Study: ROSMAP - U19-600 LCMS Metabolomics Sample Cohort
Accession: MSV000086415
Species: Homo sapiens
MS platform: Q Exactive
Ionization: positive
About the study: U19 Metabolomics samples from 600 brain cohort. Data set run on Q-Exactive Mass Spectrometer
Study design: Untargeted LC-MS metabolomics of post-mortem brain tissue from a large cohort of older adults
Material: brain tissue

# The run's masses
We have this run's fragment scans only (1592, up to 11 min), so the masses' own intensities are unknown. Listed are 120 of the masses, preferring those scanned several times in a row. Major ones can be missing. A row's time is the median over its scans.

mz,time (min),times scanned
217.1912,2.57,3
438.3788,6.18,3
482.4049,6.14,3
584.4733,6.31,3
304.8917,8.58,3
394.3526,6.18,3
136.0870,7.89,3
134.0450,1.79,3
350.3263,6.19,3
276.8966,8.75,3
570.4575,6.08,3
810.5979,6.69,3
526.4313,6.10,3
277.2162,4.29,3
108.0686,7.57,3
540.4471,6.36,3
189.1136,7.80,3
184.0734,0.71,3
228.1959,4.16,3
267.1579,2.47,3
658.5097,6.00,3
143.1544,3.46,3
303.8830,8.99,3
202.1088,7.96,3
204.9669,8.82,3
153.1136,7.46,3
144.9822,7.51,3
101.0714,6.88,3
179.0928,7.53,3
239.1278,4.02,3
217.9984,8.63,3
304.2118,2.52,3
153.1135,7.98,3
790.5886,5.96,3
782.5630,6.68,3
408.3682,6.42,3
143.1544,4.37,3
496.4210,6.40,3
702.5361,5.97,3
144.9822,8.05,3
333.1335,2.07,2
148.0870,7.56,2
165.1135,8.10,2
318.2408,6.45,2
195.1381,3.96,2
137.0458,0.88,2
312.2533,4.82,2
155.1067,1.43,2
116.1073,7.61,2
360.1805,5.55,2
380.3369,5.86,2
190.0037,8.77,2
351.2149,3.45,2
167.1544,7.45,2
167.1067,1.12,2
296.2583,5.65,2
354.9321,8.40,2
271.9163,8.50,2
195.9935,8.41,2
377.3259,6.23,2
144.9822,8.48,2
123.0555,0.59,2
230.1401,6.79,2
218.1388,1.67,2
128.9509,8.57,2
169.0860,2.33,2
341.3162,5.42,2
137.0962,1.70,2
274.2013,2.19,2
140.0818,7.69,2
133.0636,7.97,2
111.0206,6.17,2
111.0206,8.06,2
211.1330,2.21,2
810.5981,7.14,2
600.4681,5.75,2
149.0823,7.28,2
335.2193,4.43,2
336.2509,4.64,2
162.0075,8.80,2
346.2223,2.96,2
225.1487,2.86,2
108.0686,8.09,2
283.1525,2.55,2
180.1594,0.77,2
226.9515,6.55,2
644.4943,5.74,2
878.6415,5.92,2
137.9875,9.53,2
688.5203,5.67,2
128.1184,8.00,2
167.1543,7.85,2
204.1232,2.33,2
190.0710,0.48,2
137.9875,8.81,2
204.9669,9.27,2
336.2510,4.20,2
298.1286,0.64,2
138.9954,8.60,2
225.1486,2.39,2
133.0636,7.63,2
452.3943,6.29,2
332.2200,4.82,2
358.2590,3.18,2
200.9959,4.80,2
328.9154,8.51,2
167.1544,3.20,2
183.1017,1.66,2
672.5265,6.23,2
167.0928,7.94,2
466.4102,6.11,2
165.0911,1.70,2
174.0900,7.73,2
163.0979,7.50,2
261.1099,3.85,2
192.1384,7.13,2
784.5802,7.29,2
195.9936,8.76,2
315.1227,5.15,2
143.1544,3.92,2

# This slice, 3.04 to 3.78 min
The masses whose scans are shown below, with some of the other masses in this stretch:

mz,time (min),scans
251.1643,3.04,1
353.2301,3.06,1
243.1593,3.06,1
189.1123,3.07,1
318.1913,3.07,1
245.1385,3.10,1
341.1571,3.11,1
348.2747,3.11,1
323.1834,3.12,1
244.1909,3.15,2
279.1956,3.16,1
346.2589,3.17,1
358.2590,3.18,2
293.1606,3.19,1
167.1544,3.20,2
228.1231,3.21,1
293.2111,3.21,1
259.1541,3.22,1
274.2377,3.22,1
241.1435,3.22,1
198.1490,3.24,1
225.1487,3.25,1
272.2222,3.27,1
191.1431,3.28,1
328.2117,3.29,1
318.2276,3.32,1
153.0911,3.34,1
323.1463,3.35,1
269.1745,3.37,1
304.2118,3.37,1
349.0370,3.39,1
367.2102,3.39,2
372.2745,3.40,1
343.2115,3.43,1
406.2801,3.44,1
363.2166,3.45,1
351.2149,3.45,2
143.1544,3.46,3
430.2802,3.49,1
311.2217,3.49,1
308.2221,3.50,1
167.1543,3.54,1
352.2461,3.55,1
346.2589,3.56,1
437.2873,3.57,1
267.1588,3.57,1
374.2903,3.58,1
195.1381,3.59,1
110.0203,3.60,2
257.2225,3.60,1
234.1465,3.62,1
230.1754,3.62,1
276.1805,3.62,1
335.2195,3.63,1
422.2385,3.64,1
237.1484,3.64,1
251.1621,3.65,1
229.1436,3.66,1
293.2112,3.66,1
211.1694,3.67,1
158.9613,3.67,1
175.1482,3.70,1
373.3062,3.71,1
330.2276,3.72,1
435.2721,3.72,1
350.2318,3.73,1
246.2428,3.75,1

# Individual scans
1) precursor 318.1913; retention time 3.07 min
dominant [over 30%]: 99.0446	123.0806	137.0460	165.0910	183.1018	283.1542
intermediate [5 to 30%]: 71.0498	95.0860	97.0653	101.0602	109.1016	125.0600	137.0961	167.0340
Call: Ion C15H28NO6+, likely [M+NH4]+ of C15H24O6; structure open.
Peak formulas, by exact mass:
- m/z 71.0498 C4H7O+
- m/z 95.0860 C7H11+
- m/z 97.0653 C6H9O+
- m/z 99.0446 C5H7O2+
- m/z 101.0602 C5H9O2+
- m/z 109.1016 C8H13+
- m/z 123.0806 C8H11O+ (C7H17NO5 lost)
- m/z 125.0600 C7H9O2+ (C8H19NO4 lost)
- m/z 137.0961 C9H13O+ (C6H15NO5 lost)
- m/z 165.0910 C10H13O2+
- m/z 167.0340 C8H7O4+
- m/z 183.1018 C10H15O3+ (C5H13NO3 lost)
- m/z 283.1542 C15H23O5+ (H2O + NH3 lost)

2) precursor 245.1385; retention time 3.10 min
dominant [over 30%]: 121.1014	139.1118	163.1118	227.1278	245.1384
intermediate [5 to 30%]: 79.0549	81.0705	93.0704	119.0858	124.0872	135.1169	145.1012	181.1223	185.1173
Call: The ion is C12H21O5+.
Peak formulas, by exact mass:
- m/z 79.0549 C6H7+ (C6H14O5 lost)
- m/z 81.0705 C6H9+ (C6H12O5 lost)
- m/z 93.0704 C7H9+ (C5H12O5 lost)
- m/z 119.0858 C9H11+
- m/z 121.1014 C9H13+ (C3H8O5 lost)
- m/z 135.1169 C10H15+ (C2H6O5 lost)
- m/z 139.1118 C9H15O+ (C3H6O4 lost)
- m/z 145.1012 C11H13+
- m/z 163.1118 C11H15O+
- m/z 181.1223 C11H17O2+ (CH2O2 + H2O lost)
- m/z 185.1173 C10H17O3+ (C2H4O2 lost)
- m/z 227.1278 C12H19O4+ (H2O lost)
- m/z 245.1384 C12H21O5+ (precursor)

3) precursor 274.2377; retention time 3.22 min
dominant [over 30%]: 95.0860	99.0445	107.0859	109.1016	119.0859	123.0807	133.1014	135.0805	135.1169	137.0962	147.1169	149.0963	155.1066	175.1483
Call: Tentative formulas, best first: C15H32NO3+ 0.87. If C15H32NO3+: fragments: 175.1483 C13H19+, 149.0963 C10H13O+, 147.1169 C11H15+, 137.0962 C9H13O+, 135.1169 C10H15+, 135.0805 C9H11O+, 133.1014 C10H13+, 123.0807 C8H11O+, 119.0859 C9H11+, 109.1016 C8H13+, 107.0859 C8H11+, 99.0445 C5H7O2+, 95.0860 C7H11+. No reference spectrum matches.

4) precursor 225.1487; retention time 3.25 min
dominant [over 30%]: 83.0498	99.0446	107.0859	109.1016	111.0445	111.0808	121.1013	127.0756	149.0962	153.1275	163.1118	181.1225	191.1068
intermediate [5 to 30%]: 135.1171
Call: The ion is C13H21O3+.
Peak formulas, by exact mass:
- m/z 83.0498 C5H7O+ (C8H14O2 lost)
- m/z 99.0446 C5H7O2+ (C8H14O lost)
- m/z 107.0859 C8H11+ (C5H10O3 lost)
- m/z 109.1016 C8H13+ (C5H8O3 lost)
- m/z 111.0445 C6H7O2+ (C7H14O lost)
- m/z 111.0808 C7H11O+ (C6H10O2 lost)
- m/z 121.1013 C9H13+ (C4H8O3 lost)
- m/z 127.0756 C7H11O2+ (C6H10O lost)
- m/z 135.1171 C10H15+ (C3H6O3 lost)
- m/z 149.0962 C10H13O+ (C3H8O2 lost)
- m/z 153.1275 C10H17O+ (C3H4O2 lost)
- m/z 163.1118 C11H15O+ (C2H6O2 lost)
- m/z 181.1225 C11H17O2+ (C2H4O lost)
- m/z 191.1068 C12H15O2+

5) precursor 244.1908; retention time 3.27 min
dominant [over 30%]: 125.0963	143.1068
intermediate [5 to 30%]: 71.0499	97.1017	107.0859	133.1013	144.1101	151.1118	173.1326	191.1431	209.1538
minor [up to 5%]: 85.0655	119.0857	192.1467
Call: Ion C13H26NO3+, likely [M+NH4]+ of C13H22O3; structure open.
Peak formulas, by exact mass:
- m/z 71.0499 C4H7O+ (C9H19NO2 lost)
- m/z 97.1017 C7H13+ (C6H13NO3 lost)
- m/z 107.0859 C8H11+
- m/z 125.0963 C8H13O+ (C5H13NO2 lost)
- m/z 133.1013 C10H13+
- m/z 143.1068 C8H15O2+ (C5H11NO lost)
- m/z 151.1118 C10H15O+
- m/z 173.1326 C13H17+
- m/z 191.1431 C13H19O+ (2 H2O + NH3 lost)
- m/z 209.1538 C13H21O2+ (H2O + NH3 lost)

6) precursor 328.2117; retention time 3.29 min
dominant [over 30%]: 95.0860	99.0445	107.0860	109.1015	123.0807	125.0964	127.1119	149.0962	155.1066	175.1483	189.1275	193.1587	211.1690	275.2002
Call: Best ion formula, uncertain: C17H30NO5+. This scan alone may not settle the call.
Peak formulas, by exact mass:
- m/z 95.0860 C7H11+
- m/z 99.0445 C5H7O2+
- m/z 107.0860 C8H11+
- m/z 109.1015 C8H13+
- m/z 123.0807 C8H11O+
- m/z 125.0964 C8H13O+
- m/z 127.1119 C8H15O+
- m/z 149.0962 C10H13O+ (C7H17NO4 lost)
- m/z 155.1066 C9H15O2+ (C8H15NO3 lost)
- m/z 175.1483 C13H19+ (C4H11NO5 lost)
- m/z 193.1587 C13H21O+ (C4H9NO4 lost)
- m/z 211.1690 C13H23O2+ (C4H7NO3 lost)

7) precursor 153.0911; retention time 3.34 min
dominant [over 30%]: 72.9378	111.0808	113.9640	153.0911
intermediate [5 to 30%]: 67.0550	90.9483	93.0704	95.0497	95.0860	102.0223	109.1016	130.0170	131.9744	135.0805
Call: Ion C9H13O2+, likely [M+H]+ of C9H12O2; structure open. Some main peaks are unassigned, so the spectrum may be mixed.

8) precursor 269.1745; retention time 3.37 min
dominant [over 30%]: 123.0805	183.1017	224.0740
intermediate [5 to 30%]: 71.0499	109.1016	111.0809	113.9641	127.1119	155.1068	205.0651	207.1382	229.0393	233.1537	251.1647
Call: Ion C15H25O4+, likely [M+H]+ of C15H24O4; structure open.
Peak formulas, by exact mass:
- m/z 71.0499 C4H7O+ (C11H18O3 lost)
- m/z 109.1016 C8H13+ (C7H12O4 lost)
- m/z 111.0809 C7H11O+ (C8H14O3 lost)
- m/z 123.0805 C8H11O+ (C7H14O3 lost)
- m/z 127.1119 C8H15O+ (C7H10O3 lost)
- m/z 155.1068 C9H15O2+ (C6H10O2 lost)
- m/z 183.1017 C10H15O3+ (C5H10O lost)
- m/z 207.1382 C13H19O2+ (C2H6O2 lost)
- m/z 233.1537 C15H21O2+ (2 H2O lost)
- m/z 251.1647 C15H23O3+ (H2O lost)

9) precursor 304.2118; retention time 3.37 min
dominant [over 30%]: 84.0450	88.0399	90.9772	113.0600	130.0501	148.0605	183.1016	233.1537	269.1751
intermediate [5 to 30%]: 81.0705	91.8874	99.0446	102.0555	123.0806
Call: Best ion formula, uncertain: C15H30NO5+.
Peak formulas, by exact mass:
- m/z 81.0705 C6H9+
- m/z 99.0446 C5H7O2+
- m/z 113.0600 C6H9O2+ (C9H21NO3 lost)
- m/z 123.0806 C8H11O+
- m/z 233.1537 C15H21O2+
- m/z 269.1751 C15H25O4+ (H2O + NH3 lost)

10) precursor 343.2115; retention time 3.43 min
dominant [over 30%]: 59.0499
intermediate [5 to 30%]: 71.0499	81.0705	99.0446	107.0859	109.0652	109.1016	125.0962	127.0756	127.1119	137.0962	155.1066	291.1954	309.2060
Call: Best ion formula, uncertain: C18H31O6+.
Peak formulas, by exact mass:
- m/z 59.0499 C3H7O+
- m/z 71.0499 C4H7O+
- m/z 81.0705 C6H9+
- m/z 99.0446 C5H7O2+
- m/z 107.0859 C8H11+
- m/z 109.0652 C7H9O+
- m/z 109.1016 C8H13+
- m/z 125.0962 C8H13O+
- m/z 127.0756 C7H11O2+
- m/z 127.1119 C8H15O+
- m/z 137.0962 C9H13O+
- m/z 155.1066 C9H15O2+ (C9H16O4 lost)

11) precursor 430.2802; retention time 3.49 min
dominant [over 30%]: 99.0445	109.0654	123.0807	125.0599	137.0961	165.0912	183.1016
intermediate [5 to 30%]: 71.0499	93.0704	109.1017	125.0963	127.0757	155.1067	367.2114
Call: Best ion formula, uncertain: C22H40NO7+. The call may need more than this one scan.
Peak formulas, by exact mass:
- m/z 71.0499 C4H7O+
- m/z 93.0704 C7H9+
- m/z 99.0445 C5H7O2+
- m/z 109.0654 C7H9O+
- m/z 109.1017 C8H13+
- m/z 123.0807 C8H11O+
- m/z 125.0599 C7H9O2+
- m/z 125.0963 C8H13O+
- m/z 127.0757 C7H11O2+
- m/z 137.0961 C9H13O+
- m/z 155.1067 C9H15O2+
- m/z 165.0912 C10H13O2+
- m/z 183.1016 C10H15O3+
- m/z 367.2114 C20H31O6+

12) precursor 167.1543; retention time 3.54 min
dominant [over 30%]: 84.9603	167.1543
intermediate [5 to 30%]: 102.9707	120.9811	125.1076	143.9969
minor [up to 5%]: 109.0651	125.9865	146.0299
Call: Best ion formula, uncertain: C10H19N2+. The call may need more than this one scan. Some main peaks are unassigned, so the spectrum may be mixed.

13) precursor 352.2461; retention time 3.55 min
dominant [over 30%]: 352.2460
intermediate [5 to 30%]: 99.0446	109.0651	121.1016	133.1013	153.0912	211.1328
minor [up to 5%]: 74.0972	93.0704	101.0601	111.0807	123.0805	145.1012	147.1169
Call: Best ion formula, uncertain: C18H35NNaO4+. This ion alone may not settle the call.
Peak formulas, by exact mass:
- m/z 74.0972 C4H12N+
- m/z 93.0704 C7H9+
- m/z 99.0446 C5H7O2+
- m/z 101.0601 C5H9O2+
- m/z 109.0651 C7H9O+
- m/z 111.0807 C7H11O+
- m/z 121.1016 C9H13+
- m/z 123.0805 C8H11O+
- m/z 133.1013 C10H13+
- m/z 145.1012 C11H13+
- m/z 147.1169 C11H15+
- m/z 153.0912 C9H13O2+
- m/z 211.1328 C12H19O3+
- m/z 352.2460 C18H35NNaO4+ (precursor)

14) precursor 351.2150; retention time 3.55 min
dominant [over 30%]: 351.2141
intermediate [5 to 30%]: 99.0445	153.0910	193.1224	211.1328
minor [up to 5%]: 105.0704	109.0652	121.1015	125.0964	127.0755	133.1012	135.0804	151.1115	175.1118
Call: Best ion formula, uncertain: C18H32NaO5+.
Peak formulas, by exact mass:
- m/z 99.0445 C5H7O2+
- m/z 105.0704 C8H9+
- m/z 109.0652 C7H9O+
- m/z 121.1015 C9H13+
- m/z 125.0964 C8H13O+
- m/z 127.0755 C7H11O2+
- m/z 133.1012 C10H13+
- m/z 135.0804 C9H11O+
- m/z 151.1115 C10H15O+
- m/z 153.0910 C9H13O2+ (C9H19NaO3 lost)
- m/z 175.1118 C12H15O+
- m/z 193.1224 C12H17O2+
- m/z 211.1328 C12H19O3+ (C6H13NaO2 lost)
- m/z 351.2141 C18H32NaO5+ (precursor)

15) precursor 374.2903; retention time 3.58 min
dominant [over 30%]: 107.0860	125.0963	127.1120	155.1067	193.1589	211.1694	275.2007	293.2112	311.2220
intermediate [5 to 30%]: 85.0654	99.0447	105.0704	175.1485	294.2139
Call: Ion C20H40NO5+, likely [M+NH4]+ of C20H36O5; structure open. This scan alone may not settle the call.
Peak formulas, by exact mass:
- m/z 85.0654 C5H9O+
- m/z 99.0447 C5H7O2+
- m/z 105.0704 C8H9+
- m/z 107.0860 C8H11+
- m/z 125.0963 C8H13O+
- m/z 127.1120 C8H15O+
- m/z 155.1067 C9H15O2+
- m/z 175.1485 C13H19+
- m/z 193.1589 C13H21O+
- m/z 211.1694 C13H23O2+ (C7H17NO3 lost)
- m/z 275.2007 C18H27O2+
- m/z 293.2112 C18H29O3+
- m/z 311.2220 C18H31O4+

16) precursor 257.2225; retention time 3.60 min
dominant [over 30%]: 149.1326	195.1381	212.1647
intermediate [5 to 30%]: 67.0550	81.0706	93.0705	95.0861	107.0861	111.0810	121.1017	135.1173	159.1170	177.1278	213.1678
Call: Best ion formula, uncertain: C14H29N2O2+. This ion alone may not settle the call.
Peak formulas, by exact mass:
- m/z 67.0550 C5H7+ (C9H22N2O2 lost)
- m/z 81.0706 C6H9+ (C8H20N2O2 lost)
- m/z 93.0705 C7H9+
- m/z 95.0861 C7H11+ (C7H18N2O2 lost)
- m/z 107.0861 C8H11+
- m/z 111.0810 C7H11O+ (C7H18N2O lost)
- m/z 121.1017 C9H13+
- m/z 135.1173 C10H15+
- m/z 149.1326 C11H17+
- m/z 212.1647 C12H22NO2+ (C2H7N lost)

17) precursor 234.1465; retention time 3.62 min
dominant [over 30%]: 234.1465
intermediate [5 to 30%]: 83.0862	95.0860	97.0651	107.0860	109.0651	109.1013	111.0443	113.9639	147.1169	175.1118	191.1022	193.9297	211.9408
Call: Ion C12H21NNaO2+, likely [M+Na]+ of C12H21NO2; structure open. This ion alone may not settle the call.
Peak formulas, by exact mass:
- m/z 83.0862 C6H11+ (C6H10NNaO2 lost)
- m/z 95.0860 C7H11+ (C5H10NNaO2 lost)
- m/z 97.0651 C6H9O+ (C6H12NNaO lost)
- m/z 107.0860 C8H11+ (C4H10NNaO2 lost)
- m/z 109.0651 C7H9O+ (C5H12NNaO lost)
- m/z 109.1013 C8H13+ (C4H8NNaO2 lost)
- m/z 111.0443 C6H7O2+ (C6H14NNa lost)
- m/z 147.1169 C11H15+
- m/z 175.1118 C12H15O+
- m/z 234.1465 C12H21NNaO2+ (precursor)

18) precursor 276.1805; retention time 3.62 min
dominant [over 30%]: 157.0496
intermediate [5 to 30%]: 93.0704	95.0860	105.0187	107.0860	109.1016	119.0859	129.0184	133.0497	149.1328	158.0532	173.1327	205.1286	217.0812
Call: Best ion formula, uncertain: C13H26NO5+. This scan alone may not settle the call. Some main peaks are unassigned, so the spectrum may be mixed.

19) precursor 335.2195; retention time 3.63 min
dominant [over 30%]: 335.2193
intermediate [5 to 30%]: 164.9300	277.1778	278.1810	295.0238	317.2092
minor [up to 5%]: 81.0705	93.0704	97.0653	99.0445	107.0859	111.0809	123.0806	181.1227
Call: Best ion formula, uncertain: C18H32NaO4+. This scan alone may not settle the call.
Peak formulas, by exact mass:
- m/z 81.0705 C6H9+
- m/z 93.0704 C7H9+
- m/z 97.0653 C6H9O+
- m/z 99.0445 C5H7O2+
- m/z 107.0859 C8H11+
- m/z 111.0809 C7H11O+
- m/z 123.0806 C8H11O+
- m/z 181.1227 C11H17O2+ (C7H15NaO2 lost)
- m/z 277.1778 C15H26NaO3+ (C3H6O lost)
- m/z 317.2092 C18H30NaO3+ (H2O lost)
- m/z 335.2193 C18H32NaO4+ (precursor)

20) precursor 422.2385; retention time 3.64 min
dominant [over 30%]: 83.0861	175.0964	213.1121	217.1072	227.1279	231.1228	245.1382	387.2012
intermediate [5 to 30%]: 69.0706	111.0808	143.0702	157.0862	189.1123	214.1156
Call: Best ion formula, uncertain: C19H36NO9+.
Peak formulas, by exact mass:
- m/z 69.0706 C5H9+
- m/z 83.0861 C6H11+
- m/z 111.0808 C7H11O+
- m/z 143.0702 C7H11O3+
- m/z 157.0862 C8H13O3+
- m/z 175.0964 C8H15O4+
- m/z 189.1123 C9H17O4+
- m/z 213.1121 C11H17O4+
- m/z 217.1072 C10H17O5+
- m/z 227.1279 C12H19O4+ (C7H17NO5 lost)
- m/z 231.1228 C11H19O5+ (C8H17NO4 lost)
- m/z 245.1382 C12H21O5+ (C7H15NO4 lost)
- m/z 387.2012 C19H31O8+ (H2O + NH3 lost)

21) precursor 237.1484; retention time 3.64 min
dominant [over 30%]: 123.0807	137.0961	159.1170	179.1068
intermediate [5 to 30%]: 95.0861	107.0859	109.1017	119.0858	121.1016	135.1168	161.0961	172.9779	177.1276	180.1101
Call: Ion C14H21O3+, likely [M+H]+ of C14H20O3; structure open.
Peak formulas, by exact mass:
- m/z 95.0861 C7H11+ (C7H10O3 lost)
- m/z 107.0859 C8H11+ (C6H10O3 lost)
- m/z 109.1017 C8H13+ (C6H8O3 lost)
- m/z 119.0858 C9H11+ (C5H10O3 lost)
- m/z 121.1016 C9H13+ (C5H8O3 lost)
- m/z 123.0807 C8H11O+ (C6H10O2 lost)
- m/z 135.1168 C10H15+ (C4H6O3 lost)
- m/z 137.0961 C9H13O+ (C5H8O2 lost)
- m/z 159.1170 C12H15+ (C2H6O3 lost)
- m/z 161.0961 C11H13O+ (C3H8O2 lost)
- m/z 177.1276 C12H17O+ (C2H4O2 lost)
- m/z 179.1068 C11H15O2+ (C3H6O lost)
Ranked candidates for C14H20O3 [M+H]+:
- 47% CC(=O)C=C(C)C12OOC(C=C1C)CC2(C)C
- 12% CC(=O)C=C(C)C12OC1(C)C1OC1CC2(C)C
- 10% 4-[5-(4-oxopentan-2-yl)furan-2-yl]pentan-2-one, CC(=O)CC(C)c1ccc(C(C)CC(C)=O)o1
- 31% none of these

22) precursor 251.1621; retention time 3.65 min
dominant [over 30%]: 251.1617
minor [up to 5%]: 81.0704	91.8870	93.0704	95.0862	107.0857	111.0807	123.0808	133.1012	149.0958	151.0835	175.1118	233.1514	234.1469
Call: Best ion formula, uncertain: C13H24NaO3+. This scan alone may not settle the call.
Peak formulas, by exact mass:
- m/z 81.0704 C6H9+ (C7H15NaO3 lost)
- m/z 93.0704 C7H9+
- m/z 95.0862 C7H11+ (C6H13NaO3 lost)
- m/z 107.0857 C8H11+
- m/z 111.0807 C7H11O+ (C6H13NaO2 lost)
- m/z 123.0808 C8H11O+
- m/z 133.1012 C10H13+
- m/z 149.0958 C10H13O+
- m/z 233.1514 C13H22NaO2+ (H2O lost)
- m/z 251.1617 C13H24NaO3+ (precursor)

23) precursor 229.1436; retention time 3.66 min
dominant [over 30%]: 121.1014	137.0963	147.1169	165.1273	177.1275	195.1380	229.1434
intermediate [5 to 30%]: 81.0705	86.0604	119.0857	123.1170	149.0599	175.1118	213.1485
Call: A weak lead: FA 12:2;O2, C12H20O4, [M+H]+.
Peak formulas, by exact mass:
- m/z 81.0705 C6H9+ (C6H12O4 lost)
- m/z 119.0857 C9H11+
- m/z 121.1014 C9H13+ (C3H8O4 lost)
- m/z 123.1170 C9H15+ (C3H6O4 lost)
- m/z 137.0963 C9H13O+ (C3H8O3 lost)
- m/z 147.1169 C11H15+
- m/z 149.0599 C9H9O2+
- m/z 165.1273 C11H17O+ (CH2O2 + H2O lost)
- m/z 175.1118 C12H15O+ (3 H2O lost)
- m/z 229.1434 C12H21O4+ (precursor)

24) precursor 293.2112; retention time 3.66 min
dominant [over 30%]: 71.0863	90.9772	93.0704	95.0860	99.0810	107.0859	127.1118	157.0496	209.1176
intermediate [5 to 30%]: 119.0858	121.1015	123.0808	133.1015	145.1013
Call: The ion is C18H29O3+.
Peak formulas, by exact mass:
- m/z 71.0863 C5H11+
- m/z 93.0704 C7H9+
- m/z 95.0860 C7H11+ (C11H18O3 lost)
- m/z 99.0810 C6H11O+ (C12H18O2 lost)
- m/z 107.0859 C8H11+ (C10H18O3 lost)
- m/z 119.0858 C9H11+ (C9H18O3 lost)
- m/z 121.1015 C9H13+ (C9H16O3 lost)
- m/z 123.0808 C8H11O+ (C10H18O2 lost)
- m/z 127.1118 C8H15O+ (C10H14O2 lost)
- m/z 133.1015 C10H13+ (C8H16O3 lost)
- m/z 145.1013 C11H13+ (C7H16O3 lost)
- m/z 209.1176 C12H17O3+ (C6H12 lost)

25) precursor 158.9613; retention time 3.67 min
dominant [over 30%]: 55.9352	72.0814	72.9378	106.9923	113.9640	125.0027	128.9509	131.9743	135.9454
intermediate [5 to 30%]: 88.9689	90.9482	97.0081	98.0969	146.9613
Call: Likely salt cluster ion.

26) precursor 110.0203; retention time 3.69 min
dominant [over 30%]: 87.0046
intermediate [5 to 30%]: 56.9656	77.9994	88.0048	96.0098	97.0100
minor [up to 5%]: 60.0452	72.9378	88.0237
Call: Likely inorganic or metal-containing ion. This scan alone may not settle the call.

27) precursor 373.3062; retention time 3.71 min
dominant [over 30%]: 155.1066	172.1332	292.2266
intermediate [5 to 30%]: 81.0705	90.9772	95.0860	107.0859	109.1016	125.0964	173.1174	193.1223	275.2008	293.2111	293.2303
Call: Fragments with one fitting formula: 173.1174 C9H17O3+, 172.1332 C9H18NO2+, 155.1066 C9H15O2+, 125.0964 C8H13O+, 109.1016 C8H13+, 107.0859 C8H11+, 95.0860 C7H11+, 81.0705 C6H9+. No formula scored well. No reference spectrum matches.

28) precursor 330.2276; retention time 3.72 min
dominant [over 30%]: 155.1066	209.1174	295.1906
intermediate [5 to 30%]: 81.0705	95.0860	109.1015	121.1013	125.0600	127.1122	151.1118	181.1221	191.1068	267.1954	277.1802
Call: Ion C17H32NO5+, likely [M+NH4]+ of C17H28O5; structure open.
Peak formulas, by exact mass:
- m/z 81.0705 C6H9+
- m/z 95.0860 C7H11+
- m/z 109.1015 C8H13+
- m/z 121.1013 C9H13+
- m/z 125.0600 C7H9O2+
- m/z 127.1122 C8H15O+
- m/z 151.1118 C10H15O+ (C7H17NO4 lost)
- m/z 155.1066 C9H15O2+ (C8H17NO3 lost)
- m/z 181.1221 C11H17O2+ (C6H15NO3 lost)
- m/z 267.1954 C16H27O3+ (CH5NO2 lost)
- m/z 277.1802 C17H25O3+ (2 H2O + NH3 lost)
- m/z 295.1906 C17H27O4+ (H2O + NH3 lost)

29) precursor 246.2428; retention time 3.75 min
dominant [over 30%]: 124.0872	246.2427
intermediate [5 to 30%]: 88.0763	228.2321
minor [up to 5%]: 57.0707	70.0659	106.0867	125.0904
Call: The ion is C14H32NO2+.

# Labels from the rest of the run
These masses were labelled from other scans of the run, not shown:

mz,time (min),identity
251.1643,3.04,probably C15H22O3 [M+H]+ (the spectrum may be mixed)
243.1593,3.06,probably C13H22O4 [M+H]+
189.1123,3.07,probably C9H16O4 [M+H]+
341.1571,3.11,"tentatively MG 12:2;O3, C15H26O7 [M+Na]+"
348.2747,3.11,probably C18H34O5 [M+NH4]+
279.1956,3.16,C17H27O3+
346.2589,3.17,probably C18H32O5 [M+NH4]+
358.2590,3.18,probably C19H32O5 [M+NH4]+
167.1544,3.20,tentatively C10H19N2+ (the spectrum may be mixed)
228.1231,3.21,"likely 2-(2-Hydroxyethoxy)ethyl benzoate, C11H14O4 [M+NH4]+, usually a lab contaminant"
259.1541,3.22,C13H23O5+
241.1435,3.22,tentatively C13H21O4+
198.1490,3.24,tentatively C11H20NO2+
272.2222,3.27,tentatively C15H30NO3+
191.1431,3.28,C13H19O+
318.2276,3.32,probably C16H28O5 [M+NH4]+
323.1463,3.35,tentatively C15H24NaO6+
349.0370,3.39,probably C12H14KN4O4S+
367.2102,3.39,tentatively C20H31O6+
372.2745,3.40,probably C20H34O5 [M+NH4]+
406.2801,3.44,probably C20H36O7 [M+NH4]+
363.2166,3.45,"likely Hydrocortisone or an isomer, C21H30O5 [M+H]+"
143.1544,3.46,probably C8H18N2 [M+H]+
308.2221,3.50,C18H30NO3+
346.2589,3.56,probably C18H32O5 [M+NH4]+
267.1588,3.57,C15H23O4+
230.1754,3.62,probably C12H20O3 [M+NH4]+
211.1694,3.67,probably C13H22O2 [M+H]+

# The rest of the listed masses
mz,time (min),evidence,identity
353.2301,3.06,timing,probably [M+Na]+ of the molecule that gives 348.2747 (C18H34O5)
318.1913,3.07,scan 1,probably C15H24O6 [M+NH4]+
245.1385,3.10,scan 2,C12H21O5+
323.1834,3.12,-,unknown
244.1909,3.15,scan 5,probably C13H22O3 [M+NH4]+
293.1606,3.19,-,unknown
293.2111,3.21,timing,probably [M+H-2H2O]+ of the molecule that gives 346.2589 (C18H32O5)
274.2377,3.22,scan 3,unknown
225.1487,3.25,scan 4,C13H21O3+
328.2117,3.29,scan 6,tentatively C17H30NO5+
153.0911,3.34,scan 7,probably C9H12O2 [M+H]+ (the spectrum may be mixed)
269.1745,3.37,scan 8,probably C15H24O4 [M+H]+
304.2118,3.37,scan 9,tentatively C15H30NO5+
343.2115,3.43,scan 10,tentatively C18H31O6+
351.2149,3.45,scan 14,tentatively C18H32NaO5+
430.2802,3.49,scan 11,tentatively C22H40NO7+
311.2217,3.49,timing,probably [M+H-H2O]+ of the molecule that gives 346.2589 (C18H32O5)
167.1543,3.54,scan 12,tentatively C10H19N2+ (the spectrum may be mixed)
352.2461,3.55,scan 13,tentatively C18H35NNaO4+
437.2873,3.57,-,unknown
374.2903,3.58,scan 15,probably C20H36O5 [M+NH4]+
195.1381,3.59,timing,probably [M+H-H2O]+ of the molecule that gives 230.1754 (C12H20O3)
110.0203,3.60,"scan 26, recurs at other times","probably an inorganic or metal-containing ion (perhaps background, or a peak's tail)"
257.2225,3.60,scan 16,tentatively C14H29N2O2+
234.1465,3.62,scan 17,probably C12H21NO2 [M+Na]+
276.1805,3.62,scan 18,tentatively C13H26NO5+ (the spectrum may be mixed)
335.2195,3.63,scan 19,tentatively C18H32NaO4+
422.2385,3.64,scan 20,tentatively C19H36NO9+
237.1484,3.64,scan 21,probably C14H20O3 [M+H]+
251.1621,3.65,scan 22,tentatively C13H24NaO3+
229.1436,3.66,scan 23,"tentatively FA 12:2;O2, C12H20O4 [M+H]+"
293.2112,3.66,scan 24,C18H29O3+
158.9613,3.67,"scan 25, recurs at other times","probably a salt cluster ion (perhaps background, or a peak's tail)"
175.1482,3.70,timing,probably [M+H-2H2O]+ of the molecule that gives 211.1694 (C13H22O2)
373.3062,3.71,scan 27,unknown
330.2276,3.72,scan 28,probably C17H28O5 [M+NH4]+
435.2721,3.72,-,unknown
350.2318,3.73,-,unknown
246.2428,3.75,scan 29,probably C14H32NO2+

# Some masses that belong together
- At 3.11 min, 2 masses probably come from one molecule, C18H34O5: 348.2747 [M+NH4]+ and 353.2301 [M+Na]+.
- At 3.17 min, 2 masses probably come from one molecule, C18H32O5: 346.2589 [M+NH4]+ and 293.2111 [M+H-2H2O]+.
- At 3.56 min, 2 masses probably come from one molecule, C18H32O5: 346.2589 [M+NH4]+ and 311.2217 [M+H-H2O]+.
- At 3.62 min, 2 masses probably come from one molecule, C12H20O3: 230.1754 [M+NH4]+ and 195.1381 [M+H-H2O]+.
- At 3.67 min, 2 masses probably come from one molecule, C13H22O2: 211.1694 [M+H]+ and 175.1482 [M+H-2H2O]+.